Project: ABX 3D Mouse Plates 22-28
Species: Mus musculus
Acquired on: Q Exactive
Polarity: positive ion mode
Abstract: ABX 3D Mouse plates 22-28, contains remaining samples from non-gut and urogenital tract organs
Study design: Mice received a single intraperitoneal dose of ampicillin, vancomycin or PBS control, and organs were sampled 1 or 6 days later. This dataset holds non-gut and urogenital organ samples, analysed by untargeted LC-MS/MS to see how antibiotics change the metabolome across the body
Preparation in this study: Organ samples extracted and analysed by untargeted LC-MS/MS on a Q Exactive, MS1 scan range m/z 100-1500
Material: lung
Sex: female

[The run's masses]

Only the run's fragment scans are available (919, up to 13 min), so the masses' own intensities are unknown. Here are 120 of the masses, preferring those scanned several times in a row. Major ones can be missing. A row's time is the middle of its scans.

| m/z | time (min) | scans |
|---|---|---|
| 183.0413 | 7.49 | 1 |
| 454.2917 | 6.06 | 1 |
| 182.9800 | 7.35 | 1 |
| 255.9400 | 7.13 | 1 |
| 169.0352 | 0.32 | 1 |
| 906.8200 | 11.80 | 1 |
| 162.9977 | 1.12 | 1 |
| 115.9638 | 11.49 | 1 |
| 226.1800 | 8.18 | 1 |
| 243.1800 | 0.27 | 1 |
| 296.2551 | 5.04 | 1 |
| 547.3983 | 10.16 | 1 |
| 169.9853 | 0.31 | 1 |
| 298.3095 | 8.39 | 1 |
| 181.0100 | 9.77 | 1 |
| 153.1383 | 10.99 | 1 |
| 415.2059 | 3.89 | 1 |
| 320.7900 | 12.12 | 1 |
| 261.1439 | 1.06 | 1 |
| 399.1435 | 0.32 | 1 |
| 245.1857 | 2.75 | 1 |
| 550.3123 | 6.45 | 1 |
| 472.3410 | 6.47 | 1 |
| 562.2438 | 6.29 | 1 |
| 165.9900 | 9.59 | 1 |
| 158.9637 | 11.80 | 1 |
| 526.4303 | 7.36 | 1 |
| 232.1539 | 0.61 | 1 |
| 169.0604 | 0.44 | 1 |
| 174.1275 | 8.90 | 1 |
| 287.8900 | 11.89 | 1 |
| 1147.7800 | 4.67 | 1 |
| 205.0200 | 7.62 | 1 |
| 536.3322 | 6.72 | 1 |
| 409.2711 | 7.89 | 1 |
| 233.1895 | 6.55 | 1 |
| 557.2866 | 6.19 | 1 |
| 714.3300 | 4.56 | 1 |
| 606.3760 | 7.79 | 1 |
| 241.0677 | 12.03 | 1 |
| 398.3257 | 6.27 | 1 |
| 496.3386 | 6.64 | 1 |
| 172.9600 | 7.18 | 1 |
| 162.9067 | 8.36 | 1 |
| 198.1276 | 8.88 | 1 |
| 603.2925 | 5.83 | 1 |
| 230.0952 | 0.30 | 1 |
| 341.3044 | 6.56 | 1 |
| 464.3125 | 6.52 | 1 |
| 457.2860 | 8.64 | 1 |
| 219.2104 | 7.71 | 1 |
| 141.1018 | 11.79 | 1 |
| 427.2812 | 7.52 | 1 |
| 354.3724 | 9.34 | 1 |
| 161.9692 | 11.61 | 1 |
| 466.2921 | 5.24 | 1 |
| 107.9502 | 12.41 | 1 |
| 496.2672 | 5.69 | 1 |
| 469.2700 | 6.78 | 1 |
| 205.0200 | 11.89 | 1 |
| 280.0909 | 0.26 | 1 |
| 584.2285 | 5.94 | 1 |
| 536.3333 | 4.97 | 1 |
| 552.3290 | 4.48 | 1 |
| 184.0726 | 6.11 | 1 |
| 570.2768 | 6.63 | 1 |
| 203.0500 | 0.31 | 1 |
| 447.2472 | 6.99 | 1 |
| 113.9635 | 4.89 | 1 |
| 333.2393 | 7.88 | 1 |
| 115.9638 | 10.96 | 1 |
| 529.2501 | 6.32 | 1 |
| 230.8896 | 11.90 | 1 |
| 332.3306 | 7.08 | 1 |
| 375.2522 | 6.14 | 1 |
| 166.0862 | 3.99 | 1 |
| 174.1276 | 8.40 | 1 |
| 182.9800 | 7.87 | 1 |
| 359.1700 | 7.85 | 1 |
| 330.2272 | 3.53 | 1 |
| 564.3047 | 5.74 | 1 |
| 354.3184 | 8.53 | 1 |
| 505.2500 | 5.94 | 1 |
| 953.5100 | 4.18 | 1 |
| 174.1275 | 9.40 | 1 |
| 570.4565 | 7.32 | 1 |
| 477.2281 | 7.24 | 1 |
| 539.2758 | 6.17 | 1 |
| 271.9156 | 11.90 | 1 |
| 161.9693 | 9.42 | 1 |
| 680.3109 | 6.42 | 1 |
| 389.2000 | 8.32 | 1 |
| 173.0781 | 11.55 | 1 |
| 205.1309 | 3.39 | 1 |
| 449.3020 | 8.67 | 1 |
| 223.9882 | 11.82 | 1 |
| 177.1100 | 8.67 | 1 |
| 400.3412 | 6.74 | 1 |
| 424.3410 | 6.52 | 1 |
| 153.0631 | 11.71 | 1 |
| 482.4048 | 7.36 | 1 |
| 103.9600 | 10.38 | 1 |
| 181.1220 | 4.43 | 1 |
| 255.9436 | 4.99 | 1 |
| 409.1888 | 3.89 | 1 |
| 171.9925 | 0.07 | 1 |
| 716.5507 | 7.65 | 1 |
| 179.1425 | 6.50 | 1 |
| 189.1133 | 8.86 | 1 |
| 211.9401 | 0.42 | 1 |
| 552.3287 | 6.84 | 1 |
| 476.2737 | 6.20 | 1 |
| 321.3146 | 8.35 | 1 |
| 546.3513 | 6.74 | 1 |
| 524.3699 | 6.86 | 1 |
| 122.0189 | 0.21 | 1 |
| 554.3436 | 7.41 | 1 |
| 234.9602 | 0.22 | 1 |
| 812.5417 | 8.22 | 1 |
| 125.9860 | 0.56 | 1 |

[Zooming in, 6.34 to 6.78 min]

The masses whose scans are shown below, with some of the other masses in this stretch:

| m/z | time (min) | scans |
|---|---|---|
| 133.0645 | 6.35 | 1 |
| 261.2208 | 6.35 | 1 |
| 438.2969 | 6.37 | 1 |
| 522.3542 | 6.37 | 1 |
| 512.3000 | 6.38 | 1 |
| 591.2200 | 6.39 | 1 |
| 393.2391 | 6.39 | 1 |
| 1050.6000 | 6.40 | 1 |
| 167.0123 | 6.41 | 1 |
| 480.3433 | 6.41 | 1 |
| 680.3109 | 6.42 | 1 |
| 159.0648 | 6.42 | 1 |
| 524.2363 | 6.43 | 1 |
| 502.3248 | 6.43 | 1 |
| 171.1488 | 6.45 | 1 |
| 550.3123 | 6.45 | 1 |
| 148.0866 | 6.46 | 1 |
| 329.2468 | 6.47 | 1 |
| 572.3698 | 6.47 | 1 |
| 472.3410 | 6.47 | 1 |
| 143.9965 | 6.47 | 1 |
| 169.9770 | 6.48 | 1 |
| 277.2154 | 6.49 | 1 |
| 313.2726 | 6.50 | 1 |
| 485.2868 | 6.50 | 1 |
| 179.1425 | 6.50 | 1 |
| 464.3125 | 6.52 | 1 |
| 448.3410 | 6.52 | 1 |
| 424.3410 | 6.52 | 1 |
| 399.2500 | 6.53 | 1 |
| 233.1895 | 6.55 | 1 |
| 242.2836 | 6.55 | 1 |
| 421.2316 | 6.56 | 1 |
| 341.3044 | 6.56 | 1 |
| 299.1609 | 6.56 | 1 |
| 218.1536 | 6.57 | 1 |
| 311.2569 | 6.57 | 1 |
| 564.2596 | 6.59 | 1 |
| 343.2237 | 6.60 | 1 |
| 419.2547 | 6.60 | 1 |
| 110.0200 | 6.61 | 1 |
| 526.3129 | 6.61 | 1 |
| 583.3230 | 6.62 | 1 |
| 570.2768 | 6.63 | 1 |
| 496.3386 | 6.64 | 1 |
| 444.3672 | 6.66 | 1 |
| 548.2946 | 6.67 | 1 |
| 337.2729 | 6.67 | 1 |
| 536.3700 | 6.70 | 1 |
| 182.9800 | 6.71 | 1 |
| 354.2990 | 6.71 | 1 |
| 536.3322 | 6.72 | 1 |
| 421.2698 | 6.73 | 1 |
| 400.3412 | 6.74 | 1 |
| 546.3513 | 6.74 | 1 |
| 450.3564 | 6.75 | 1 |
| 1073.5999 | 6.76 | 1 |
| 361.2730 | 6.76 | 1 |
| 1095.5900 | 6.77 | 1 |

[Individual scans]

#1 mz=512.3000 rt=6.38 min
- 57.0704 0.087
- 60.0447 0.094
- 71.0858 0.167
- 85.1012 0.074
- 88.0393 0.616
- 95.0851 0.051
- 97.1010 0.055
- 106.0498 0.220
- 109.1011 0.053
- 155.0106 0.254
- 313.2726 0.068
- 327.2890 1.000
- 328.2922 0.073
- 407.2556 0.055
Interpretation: Fragments with one fitting formula: 109.1011 C8H13+, 106.0498 C3H8NO3+, 97.1010 C7H13+, 95.0851 C7H11+, 88.0393 C3H6NO2+, 85.1012 C6H13+, 71.0858 C5H11+, 60.0447 C2H6NO+.

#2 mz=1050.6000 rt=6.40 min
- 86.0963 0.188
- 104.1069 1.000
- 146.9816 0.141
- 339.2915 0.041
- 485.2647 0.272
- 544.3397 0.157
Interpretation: Fragments with one fitting formula: 104.1069 C5H14NO+, 86.0963 C5H12N+. Possible markers: 104.1069 (choline), 86.0963 (leucine or isoleucine immonium).

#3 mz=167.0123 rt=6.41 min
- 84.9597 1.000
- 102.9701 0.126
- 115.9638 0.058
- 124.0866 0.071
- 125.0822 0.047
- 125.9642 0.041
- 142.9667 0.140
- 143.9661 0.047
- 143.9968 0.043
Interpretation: Likely inorganic or metal-containing ion.

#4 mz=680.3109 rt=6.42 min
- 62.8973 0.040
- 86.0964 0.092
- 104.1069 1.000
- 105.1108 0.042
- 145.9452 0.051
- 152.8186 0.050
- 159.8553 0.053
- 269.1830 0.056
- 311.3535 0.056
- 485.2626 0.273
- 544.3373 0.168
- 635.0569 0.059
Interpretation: Fragments with one fitting formula: 104.1069 C5H14NO+, 86.0964 C5H12N+. Possible markers: 104.1069 (choline).

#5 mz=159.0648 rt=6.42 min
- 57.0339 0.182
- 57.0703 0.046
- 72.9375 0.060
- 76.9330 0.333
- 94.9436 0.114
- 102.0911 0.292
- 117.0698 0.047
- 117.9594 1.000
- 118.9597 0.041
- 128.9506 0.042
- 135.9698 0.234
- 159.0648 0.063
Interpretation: Ion formula probably C7H11O4+. This scan alone may not settle the call. Much of the strong signal is not assigned to this ion.

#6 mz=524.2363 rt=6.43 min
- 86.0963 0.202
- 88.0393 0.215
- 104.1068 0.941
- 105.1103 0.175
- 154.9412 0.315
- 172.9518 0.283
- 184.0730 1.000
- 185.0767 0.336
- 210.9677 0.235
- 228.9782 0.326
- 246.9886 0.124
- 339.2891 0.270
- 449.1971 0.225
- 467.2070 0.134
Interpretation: Fragments with one fitting formula: 104.1068 C5H14NO+, 88.0393 C3H6NO2+, 86.0963 C5H12N+. Possible markers: 104.1068 (choline).

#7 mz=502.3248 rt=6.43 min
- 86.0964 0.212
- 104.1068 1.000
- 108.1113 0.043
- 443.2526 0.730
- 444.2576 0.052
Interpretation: Likely formula C24H50NO6P ([M+Na]+, ion C24H50NNaO6P+).
Fragment ions: 443.2526 = C21H41NaO6P+ (C3H9N lost) | 104.1068 = C5H14NO+ | 86.0964 = C5H12N+

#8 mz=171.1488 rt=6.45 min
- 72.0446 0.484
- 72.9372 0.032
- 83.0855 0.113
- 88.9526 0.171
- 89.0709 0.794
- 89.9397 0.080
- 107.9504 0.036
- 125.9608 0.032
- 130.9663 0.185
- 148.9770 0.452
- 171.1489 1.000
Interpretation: Tentatively 3-Cyclohexyl-1,1-dimethylurea, CN(C)C(=O)NC1CCCCC1 (C9H18N2O, [M+H]+).
Fragment ions: 171.1489 = C9H19N2O+ (precursor) | 89.0709 = C3H9N2O+ (C6H10 lost) | 83.0855 = C6H11+ (C3H8N2O lost) | 72.0446 = C3H6NO+ (C6H13N lost)
Chance of each structure for C9H18N2O [M+H]+: 59% 3-Cyclohexyl-1,1-dimethylurea, CN(C)C(=O)NC1CCCCC1 | 41% none of these

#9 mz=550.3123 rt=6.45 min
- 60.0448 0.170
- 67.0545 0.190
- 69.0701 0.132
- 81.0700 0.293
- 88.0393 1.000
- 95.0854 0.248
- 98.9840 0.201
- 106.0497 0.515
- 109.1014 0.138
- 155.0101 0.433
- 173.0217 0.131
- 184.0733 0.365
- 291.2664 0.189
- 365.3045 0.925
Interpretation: A weak lead: LPS 20:2, C26H48NO9P, [M+H]+.
Fragment ions: 365.3045 = C23H41O3+ | 184.0733 = C5H15NO4P+ | 173.0217 = C3H10O6P+ | 155.0101 = C3H8O5P+ | 109.1014 = C8H13+ | 106.0497 = C3H8NO3+ | 98.9840 = H4O4P+ | 95.0854 = C7H11+ | 88.0393 = C3H6NO2+ | 81.0700 = C6H9+ | 69.0701 = C5H9+ | 67.0545 = C5H7+ | 60.0448 = C2H6NO+

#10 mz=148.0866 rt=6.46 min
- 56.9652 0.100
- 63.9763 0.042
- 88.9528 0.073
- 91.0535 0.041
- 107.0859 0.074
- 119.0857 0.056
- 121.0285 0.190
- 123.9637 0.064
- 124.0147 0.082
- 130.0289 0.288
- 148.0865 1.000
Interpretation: Composition C8H10N3+; not identified further. This scan alone may not settle the call.

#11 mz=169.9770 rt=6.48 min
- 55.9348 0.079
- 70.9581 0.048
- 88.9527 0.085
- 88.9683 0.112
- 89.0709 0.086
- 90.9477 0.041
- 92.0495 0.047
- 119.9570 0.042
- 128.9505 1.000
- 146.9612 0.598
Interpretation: Likely inorganic or metal-containing ion.

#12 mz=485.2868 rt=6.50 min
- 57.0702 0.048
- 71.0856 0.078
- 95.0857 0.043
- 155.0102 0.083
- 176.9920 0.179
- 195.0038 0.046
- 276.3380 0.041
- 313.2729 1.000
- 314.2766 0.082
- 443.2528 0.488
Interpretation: A weak lead: LPG 16:0, C22H45O9P, [M+H]+.
Fragment ions: 313.2729 = C19H37O3+ | 155.0102 = C3H8O5P+ | 95.0857 = C7H11+ | 71.0856 = C5H11+ | 57.0702 = C4H9+

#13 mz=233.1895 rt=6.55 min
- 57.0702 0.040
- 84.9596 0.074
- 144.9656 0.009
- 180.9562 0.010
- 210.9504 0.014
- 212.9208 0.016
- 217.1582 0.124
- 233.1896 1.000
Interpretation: Likely formula C16H24O ([M+H]+, ion C16H25O+). This scan alone may not settle the call.
Fragment ions: 233.1896 = C16H25O+ (precursor) | 217.1582 = C15H21O+ (CH4 lost) | 57.0702 = C4H9+
Chance of each structure for C16H24O [M+H]+: 15% 1-(3,5-ditert-butylphenyl)ethanone, CC(=O)c1cc(C(C)(C)C)cc(C(C)(C)C)c1 | 85% none of these

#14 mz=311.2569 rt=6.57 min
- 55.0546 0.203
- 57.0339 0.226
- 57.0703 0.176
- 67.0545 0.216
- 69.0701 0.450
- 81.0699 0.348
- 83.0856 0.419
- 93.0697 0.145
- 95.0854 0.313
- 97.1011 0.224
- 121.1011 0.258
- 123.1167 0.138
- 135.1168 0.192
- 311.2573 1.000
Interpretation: A weak lead: MG 16:1, C19H36O4, [M+H-H2O]+.
Fragment ions: 311.2573 = C19H35O3+ (precursor) | 135.1168 = C10H15+ | 123.1167 = C9H15+ | 121.1011 = C9H13+ | 97.1011 = C7H13+ | 95.0854 = C7H11+ | 93.0697 = C7H9+ | 83.0856 = C6H11+ | 81.0699 = C6H9+ | 69.0701 = C5H9+ | 67.0545 = C5H7+ | 57.0703 = C4H9+ | 57.0339 = C3H5O+ | 55.0546 = C4H7+

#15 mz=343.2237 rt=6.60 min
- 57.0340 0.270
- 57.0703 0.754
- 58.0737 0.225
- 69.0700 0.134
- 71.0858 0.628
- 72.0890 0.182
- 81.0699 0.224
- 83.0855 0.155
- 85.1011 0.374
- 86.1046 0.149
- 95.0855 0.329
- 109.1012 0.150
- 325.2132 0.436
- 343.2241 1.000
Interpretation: Ion formula probably C20H32NaO3+. This scan alone may not settle the call.
Fragment ions: 343.2241 = C20H32NaO3+ (precursor) | 325.2132 = C20H30NaO2+ (H2O lost) | 109.1012 = C8H13+ | 95.0855 = C7H11+ | 85.1011 = C6H13+ | 83.0855 = C6H11+ | 81.0699 = C6H9+ | 71.0858 = C5H11+ | 69.0700 = C5H9+ | 57.0703 = C4H9+ | 57.0340 = C3H5O+

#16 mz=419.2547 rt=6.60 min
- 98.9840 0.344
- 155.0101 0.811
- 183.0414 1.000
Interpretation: Tentative formulas, best first: C21H40O6P+, score 0.75; C26H36NaO3+, score 0.17. The first would be C21H39O6P as [M+H]+. Under C21H40O6P+: fragments: 183.0414 C5H12O5P+, 155.0101 C3H8O5P+, 98.9840 H4O4P+.

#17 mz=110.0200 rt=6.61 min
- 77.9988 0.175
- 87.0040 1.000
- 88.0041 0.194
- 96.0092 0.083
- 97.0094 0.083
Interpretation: Likely inorganic or metal-containing ion. This scan alone may not settle the call.

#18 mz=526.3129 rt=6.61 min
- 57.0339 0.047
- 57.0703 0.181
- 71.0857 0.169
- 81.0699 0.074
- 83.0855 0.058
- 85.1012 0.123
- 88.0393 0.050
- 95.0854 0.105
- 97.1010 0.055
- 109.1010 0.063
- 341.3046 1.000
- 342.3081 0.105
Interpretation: Composition C24H49NO9P+; not identified further.
Fragment ions: 341.3046 = C21H41O3+ | 109.1010 = C8H13+ | 97.1010 = C7H13+ | 95.0854 = C7H11+ | 88.0393 = C3H6NO2+ | 85.1012 = C6H13+ | 83.0855 = C6H11+ | 81.0699 = C6H9+ | 71.0857 = C5H11+ | 57.0703 = C4H9+ | 57.0339 = C3H5O+

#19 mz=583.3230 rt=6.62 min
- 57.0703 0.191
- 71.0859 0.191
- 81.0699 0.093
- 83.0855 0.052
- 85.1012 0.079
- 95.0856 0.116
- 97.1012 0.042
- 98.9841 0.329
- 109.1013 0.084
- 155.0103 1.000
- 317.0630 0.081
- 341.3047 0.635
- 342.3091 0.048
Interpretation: Probably LPI 18:0, C27H53O12P, as [M+H-H2O]+.
Fragment ions: 341.3047 = C21H41O3+ | 317.0630 = C9H18O10P+ | 155.0103 = C3H8O5P+ | 109.1013 = C8H13+ | 98.9841 = H4O4P+ | 97.1012 = C7H13+ | 95.0856 = C7H11+ | 85.1012 = C6H13+ | 83.0855 = C6H11+ | 81.0699 = C6H9+ | 71.0859 = C5H11+ | 57.0703 = C4H9+

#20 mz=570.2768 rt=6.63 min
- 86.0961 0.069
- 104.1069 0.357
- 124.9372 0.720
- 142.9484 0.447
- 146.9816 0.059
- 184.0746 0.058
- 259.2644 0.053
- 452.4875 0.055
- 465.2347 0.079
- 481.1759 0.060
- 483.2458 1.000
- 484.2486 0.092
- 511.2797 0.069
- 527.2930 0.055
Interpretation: Fragments with one fitting formula: 104.1069 C5H14NO+, 86.0961 C5H12N+. Possible markers: 104.1069 (choline).

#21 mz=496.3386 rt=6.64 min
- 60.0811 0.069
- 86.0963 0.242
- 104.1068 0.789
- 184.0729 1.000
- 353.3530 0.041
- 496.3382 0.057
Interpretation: Fragments are those of a lysophosphatidylcholine. Mass fits LPC 16:0, C24H50NO7P, as [M+H]+.
Fragment ions: 496.3382 = C24H51NO7P+ (precursor) | 184.0729 = C5H15NO4P+ | 104.1068 = C5H14NO+ | 86.0963 = C5H12N+ | 60.0811 = C3H10N+

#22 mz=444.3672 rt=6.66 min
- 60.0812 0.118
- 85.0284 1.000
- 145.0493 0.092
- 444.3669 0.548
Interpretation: [M+H]+ of CAR 18:0;O, C25H49NO5 (rule-based lipid annotation).
Fragment ions: 444.3669 = C25H50NO5+ (precursor) | 145.0493 = C6H9O4+ | 85.0284 = C4H5O2+ | 60.0812 = C3H10N+

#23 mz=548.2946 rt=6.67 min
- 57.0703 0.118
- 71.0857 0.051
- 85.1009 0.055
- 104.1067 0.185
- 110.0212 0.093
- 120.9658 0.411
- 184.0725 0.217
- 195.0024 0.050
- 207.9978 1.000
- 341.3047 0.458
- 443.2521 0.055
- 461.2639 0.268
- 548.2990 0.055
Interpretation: A weak lead: LPS 18:0, C24H48NO9P, [M+Na]+.
Fragment ions: 548.2990 = C24H48NNaO9P+ (precursor) | 461.2639 = C21H43NaO7P+ (C3H5NO2 lost) | 443.2521 = C21H41NaO6P+ | 341.3047 = C21H41O3+ | 207.9978 = C3H8NNaO6P+ | 195.0024 = C3H9NaO6P+ | 110.0212 = C3H5NNaO2+ | 104.1067 = C5H14NO+ | 85.1009 = C6H13+ | 71.0857 = C5H11+ | 57.0703 = C4H9+

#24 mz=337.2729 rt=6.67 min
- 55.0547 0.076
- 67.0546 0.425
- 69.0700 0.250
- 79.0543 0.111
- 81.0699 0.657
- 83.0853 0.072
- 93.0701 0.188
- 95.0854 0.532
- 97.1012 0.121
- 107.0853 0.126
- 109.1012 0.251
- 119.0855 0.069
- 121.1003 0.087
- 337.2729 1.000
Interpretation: Composition C21H37O3+; not identified further.
Fragment ions: 337.2729 = C21H37O3+ (precursor) | 121.1003 = C9H13+ | 119.0855 = C9H11+ | 109.1012 = C8H13+ | 107.0853 = C8H11+ | 97.1012 = C7H13+ | 95.0854 = C7H11+ | 93.0701 = C7H9+ | 83.0853 = C6H11+ | 81.0699 = C6H9+ | 79.0543 = C6H7+ | 69.0700 = C5H9+ | 67.0546 = C5H7+ | 55.0547 = C4H7+

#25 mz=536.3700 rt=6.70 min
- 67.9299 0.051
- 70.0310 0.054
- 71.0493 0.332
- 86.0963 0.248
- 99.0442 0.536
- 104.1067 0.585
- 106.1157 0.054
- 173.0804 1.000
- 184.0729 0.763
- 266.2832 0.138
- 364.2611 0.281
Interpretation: LPC 19:1, C27H54NO7P, [M+H]+; lysophosphatidylcholine by its class-specific fragments.
Fragment ions: 364.2611 = C18H39NO4P+ | 266.2832 = C18H36N+ | 184.0729 = C5H15NO4P+ | 173.0804 = C8H13O4+ | 104.1067 = C5H14NO+ | 99.0442 = C5H7O2+ | 86.0963 = C5H12N+ | 71.0493 = C4H7O+

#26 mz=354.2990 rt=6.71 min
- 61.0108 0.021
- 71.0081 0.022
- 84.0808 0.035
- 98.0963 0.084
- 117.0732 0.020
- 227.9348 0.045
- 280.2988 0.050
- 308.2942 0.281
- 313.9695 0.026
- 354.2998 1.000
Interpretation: Likely formula C21H39NO3 ([M+H]+, ion C21H40NO3+).
Fragment ions: 354.2998 = C21H40NO3+ (precursor) | 308.2942 = C20H38NO+ (CH2O2 lost) | 280.2988 = C19H38N+ (C2H2O3 lost) | 98.0963 = C6H12N+ | 84.0808 = C5H10N+

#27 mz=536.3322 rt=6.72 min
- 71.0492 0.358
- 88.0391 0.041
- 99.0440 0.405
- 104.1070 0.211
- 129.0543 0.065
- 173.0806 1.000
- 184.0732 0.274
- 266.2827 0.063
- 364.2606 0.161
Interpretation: Composition C26H51NO8P+; not identified further.
Fragment ions: 364.2606 = C18H39NO4P+ | 184.0732 = C5H15NO4P+ | 173.0806 = C8H13O4+ | 129.0543 = C6H9O3+ | 104.1070 = C5H14NO+ | 99.0440 = C5H7O2+ | 88.0391 = C3H6NO2+ | 71.0492 = C4H7O+

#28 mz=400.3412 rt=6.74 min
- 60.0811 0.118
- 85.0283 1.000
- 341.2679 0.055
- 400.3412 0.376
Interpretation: Composition C23H46NO4+; not identified further.
Fragment ions: 400.3412 = C23H46NO4+ (precursor) | 341.2679 = C20H37O4+ (C3H9N lost) | 85.0283 = C4H5O2+ | 60.0811 = C3H10N+

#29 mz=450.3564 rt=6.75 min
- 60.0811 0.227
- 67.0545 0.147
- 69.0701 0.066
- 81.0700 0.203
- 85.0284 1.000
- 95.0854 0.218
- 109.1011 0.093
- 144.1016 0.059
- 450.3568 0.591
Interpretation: Lipid: CAR 20:3 (C27H47NO4, [M+H]+). Double-bond position and branching are not determined.
Fragment ions: 450.3568 = C27H48NO4+ (precursor) | 144.1016 = C7H14NO2+ | 109.1011 = C8H13+ | 95.0854 = C7H11+ | 85.0284 = C4H5O2+ | 81.0700 = C6H9+ | 69.0701 = C5H9+ | 67.0545 = C5H7+ | 60.0811 = C3H10N+

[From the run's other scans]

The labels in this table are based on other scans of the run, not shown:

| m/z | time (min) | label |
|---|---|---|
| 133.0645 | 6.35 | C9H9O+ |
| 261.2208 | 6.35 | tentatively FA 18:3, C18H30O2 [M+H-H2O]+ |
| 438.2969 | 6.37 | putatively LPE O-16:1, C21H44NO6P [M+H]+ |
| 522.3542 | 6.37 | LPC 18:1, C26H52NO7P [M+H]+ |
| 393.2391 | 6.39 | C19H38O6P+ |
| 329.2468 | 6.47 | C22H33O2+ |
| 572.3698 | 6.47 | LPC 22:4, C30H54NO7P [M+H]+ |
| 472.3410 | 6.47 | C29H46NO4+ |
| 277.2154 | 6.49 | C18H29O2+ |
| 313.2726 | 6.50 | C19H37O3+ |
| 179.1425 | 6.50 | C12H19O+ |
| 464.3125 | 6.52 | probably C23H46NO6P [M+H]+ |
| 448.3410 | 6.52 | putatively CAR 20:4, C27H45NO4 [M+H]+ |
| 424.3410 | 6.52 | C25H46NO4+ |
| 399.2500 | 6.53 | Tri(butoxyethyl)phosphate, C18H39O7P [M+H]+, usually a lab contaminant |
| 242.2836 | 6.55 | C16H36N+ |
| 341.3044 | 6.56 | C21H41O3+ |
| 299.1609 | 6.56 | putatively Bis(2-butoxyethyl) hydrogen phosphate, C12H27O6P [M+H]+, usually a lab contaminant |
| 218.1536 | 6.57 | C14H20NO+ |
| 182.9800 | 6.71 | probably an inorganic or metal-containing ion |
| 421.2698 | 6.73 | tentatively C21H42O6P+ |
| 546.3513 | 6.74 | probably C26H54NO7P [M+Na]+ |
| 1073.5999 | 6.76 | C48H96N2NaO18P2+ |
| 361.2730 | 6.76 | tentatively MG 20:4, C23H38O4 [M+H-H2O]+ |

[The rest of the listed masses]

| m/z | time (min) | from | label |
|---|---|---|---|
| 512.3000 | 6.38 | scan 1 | no label |
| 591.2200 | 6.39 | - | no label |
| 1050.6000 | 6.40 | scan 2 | no label |
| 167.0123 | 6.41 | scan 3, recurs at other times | probably an inorganic or metal-containing ion (perhaps background, or a peak's tail) |
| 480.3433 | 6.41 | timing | probably [M+H]+ of the molecule that gives 502.3248 (C24H50NO6P) |
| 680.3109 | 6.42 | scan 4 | no label |
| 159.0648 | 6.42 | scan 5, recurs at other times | tentatively C7H11O4+ (the spectrum may be mixed) (perhaps background, or a peak's tail) |
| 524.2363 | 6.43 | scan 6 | no label |
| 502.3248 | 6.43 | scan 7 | probably C24H50NO6P [M+Na]+ |
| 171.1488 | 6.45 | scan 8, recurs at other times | tentatively 3-Cyclohexyl-1,1-dimethylurea, C9H18N2O [M+H]+ (perhaps background, or a peak's tail) |
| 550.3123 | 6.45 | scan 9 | tentatively LPS 20:2, C26H48NO9P [M+H]+ |
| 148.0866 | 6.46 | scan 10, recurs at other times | probably C8H10N3+ (perhaps background, or a peak's tail) |
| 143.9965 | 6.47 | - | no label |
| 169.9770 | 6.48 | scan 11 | probably an inorganic or metal-containing ion |
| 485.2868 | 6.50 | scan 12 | tentatively LPG 16:0, C22H45O9P [M+H]+ |
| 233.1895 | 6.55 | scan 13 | probably C16H24O [M+H]+ |
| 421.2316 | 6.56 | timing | probably [M+Na]+ of the molecule that gives 399.2500 (Tri(butoxyethyl)phosphate), usually a lab contaminant |
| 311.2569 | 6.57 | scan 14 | tentatively MG 16:1, C19H36O4 [M+H-H2O]+ |
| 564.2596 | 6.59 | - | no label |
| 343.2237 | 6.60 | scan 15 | tentatively C20H32NaO3+ |
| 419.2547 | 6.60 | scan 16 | no label |
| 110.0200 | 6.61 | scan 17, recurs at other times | probably an inorganic or metal-containing ion (perhaps background, or a peak's tail) |
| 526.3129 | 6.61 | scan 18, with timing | probably [M+H]+ of the molecule that gives 548.2946 (tentatively LPS 18:0) |
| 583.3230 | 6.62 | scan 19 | likely LPI 18:0, C27H53O12P [M+H-H2O]+ |
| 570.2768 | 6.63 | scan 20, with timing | probably [M+2Na-H]+ of the molecule that gives 548.2946 (tentatively LPS 18:0) |
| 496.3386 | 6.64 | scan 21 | LPC 16:0, C24H50NO7P [M+H]+ |
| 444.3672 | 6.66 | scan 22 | CAR 18:0;O, C25H49NO5 [M+H]+ |
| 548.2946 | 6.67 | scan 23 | tentatively LPS 18:0, C24H48NO9P [M+Na]+ |
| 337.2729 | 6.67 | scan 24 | C21H37O3+ |
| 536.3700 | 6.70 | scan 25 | LPC 19:1, C27H54NO7P [M+H]+ |
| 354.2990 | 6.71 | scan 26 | probably C21H39NO3 [M+H]+ |
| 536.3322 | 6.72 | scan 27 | C26H51NO8P+ |
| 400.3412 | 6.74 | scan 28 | C23H46NO4+ |
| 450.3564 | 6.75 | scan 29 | CAR 20:3, C27H47NO4 [M+H]+ |
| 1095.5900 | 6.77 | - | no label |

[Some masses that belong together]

- At 6.43 min, 2 masses probably come from one molecule, C24H50NO6P: 502.3248 [M+Na]+ and 480.3433 [M+H]+.
- At 6.53 min, 2 masses probably come from one molecule, Tri(butoxyethyl)phosphate (C18H39O7P), usually a lab contaminant: 399.2500 [M+H]+ and 421.2316 [M+Na]+.
- At 6.67 min, 3 masses probably come from one molecule, tentatively LPS 18:0 (C24H48NO9P): 548.2946 [M+Na]+, 526.3129 [M+H]+ and 570.2768 [M+2Na-H]+.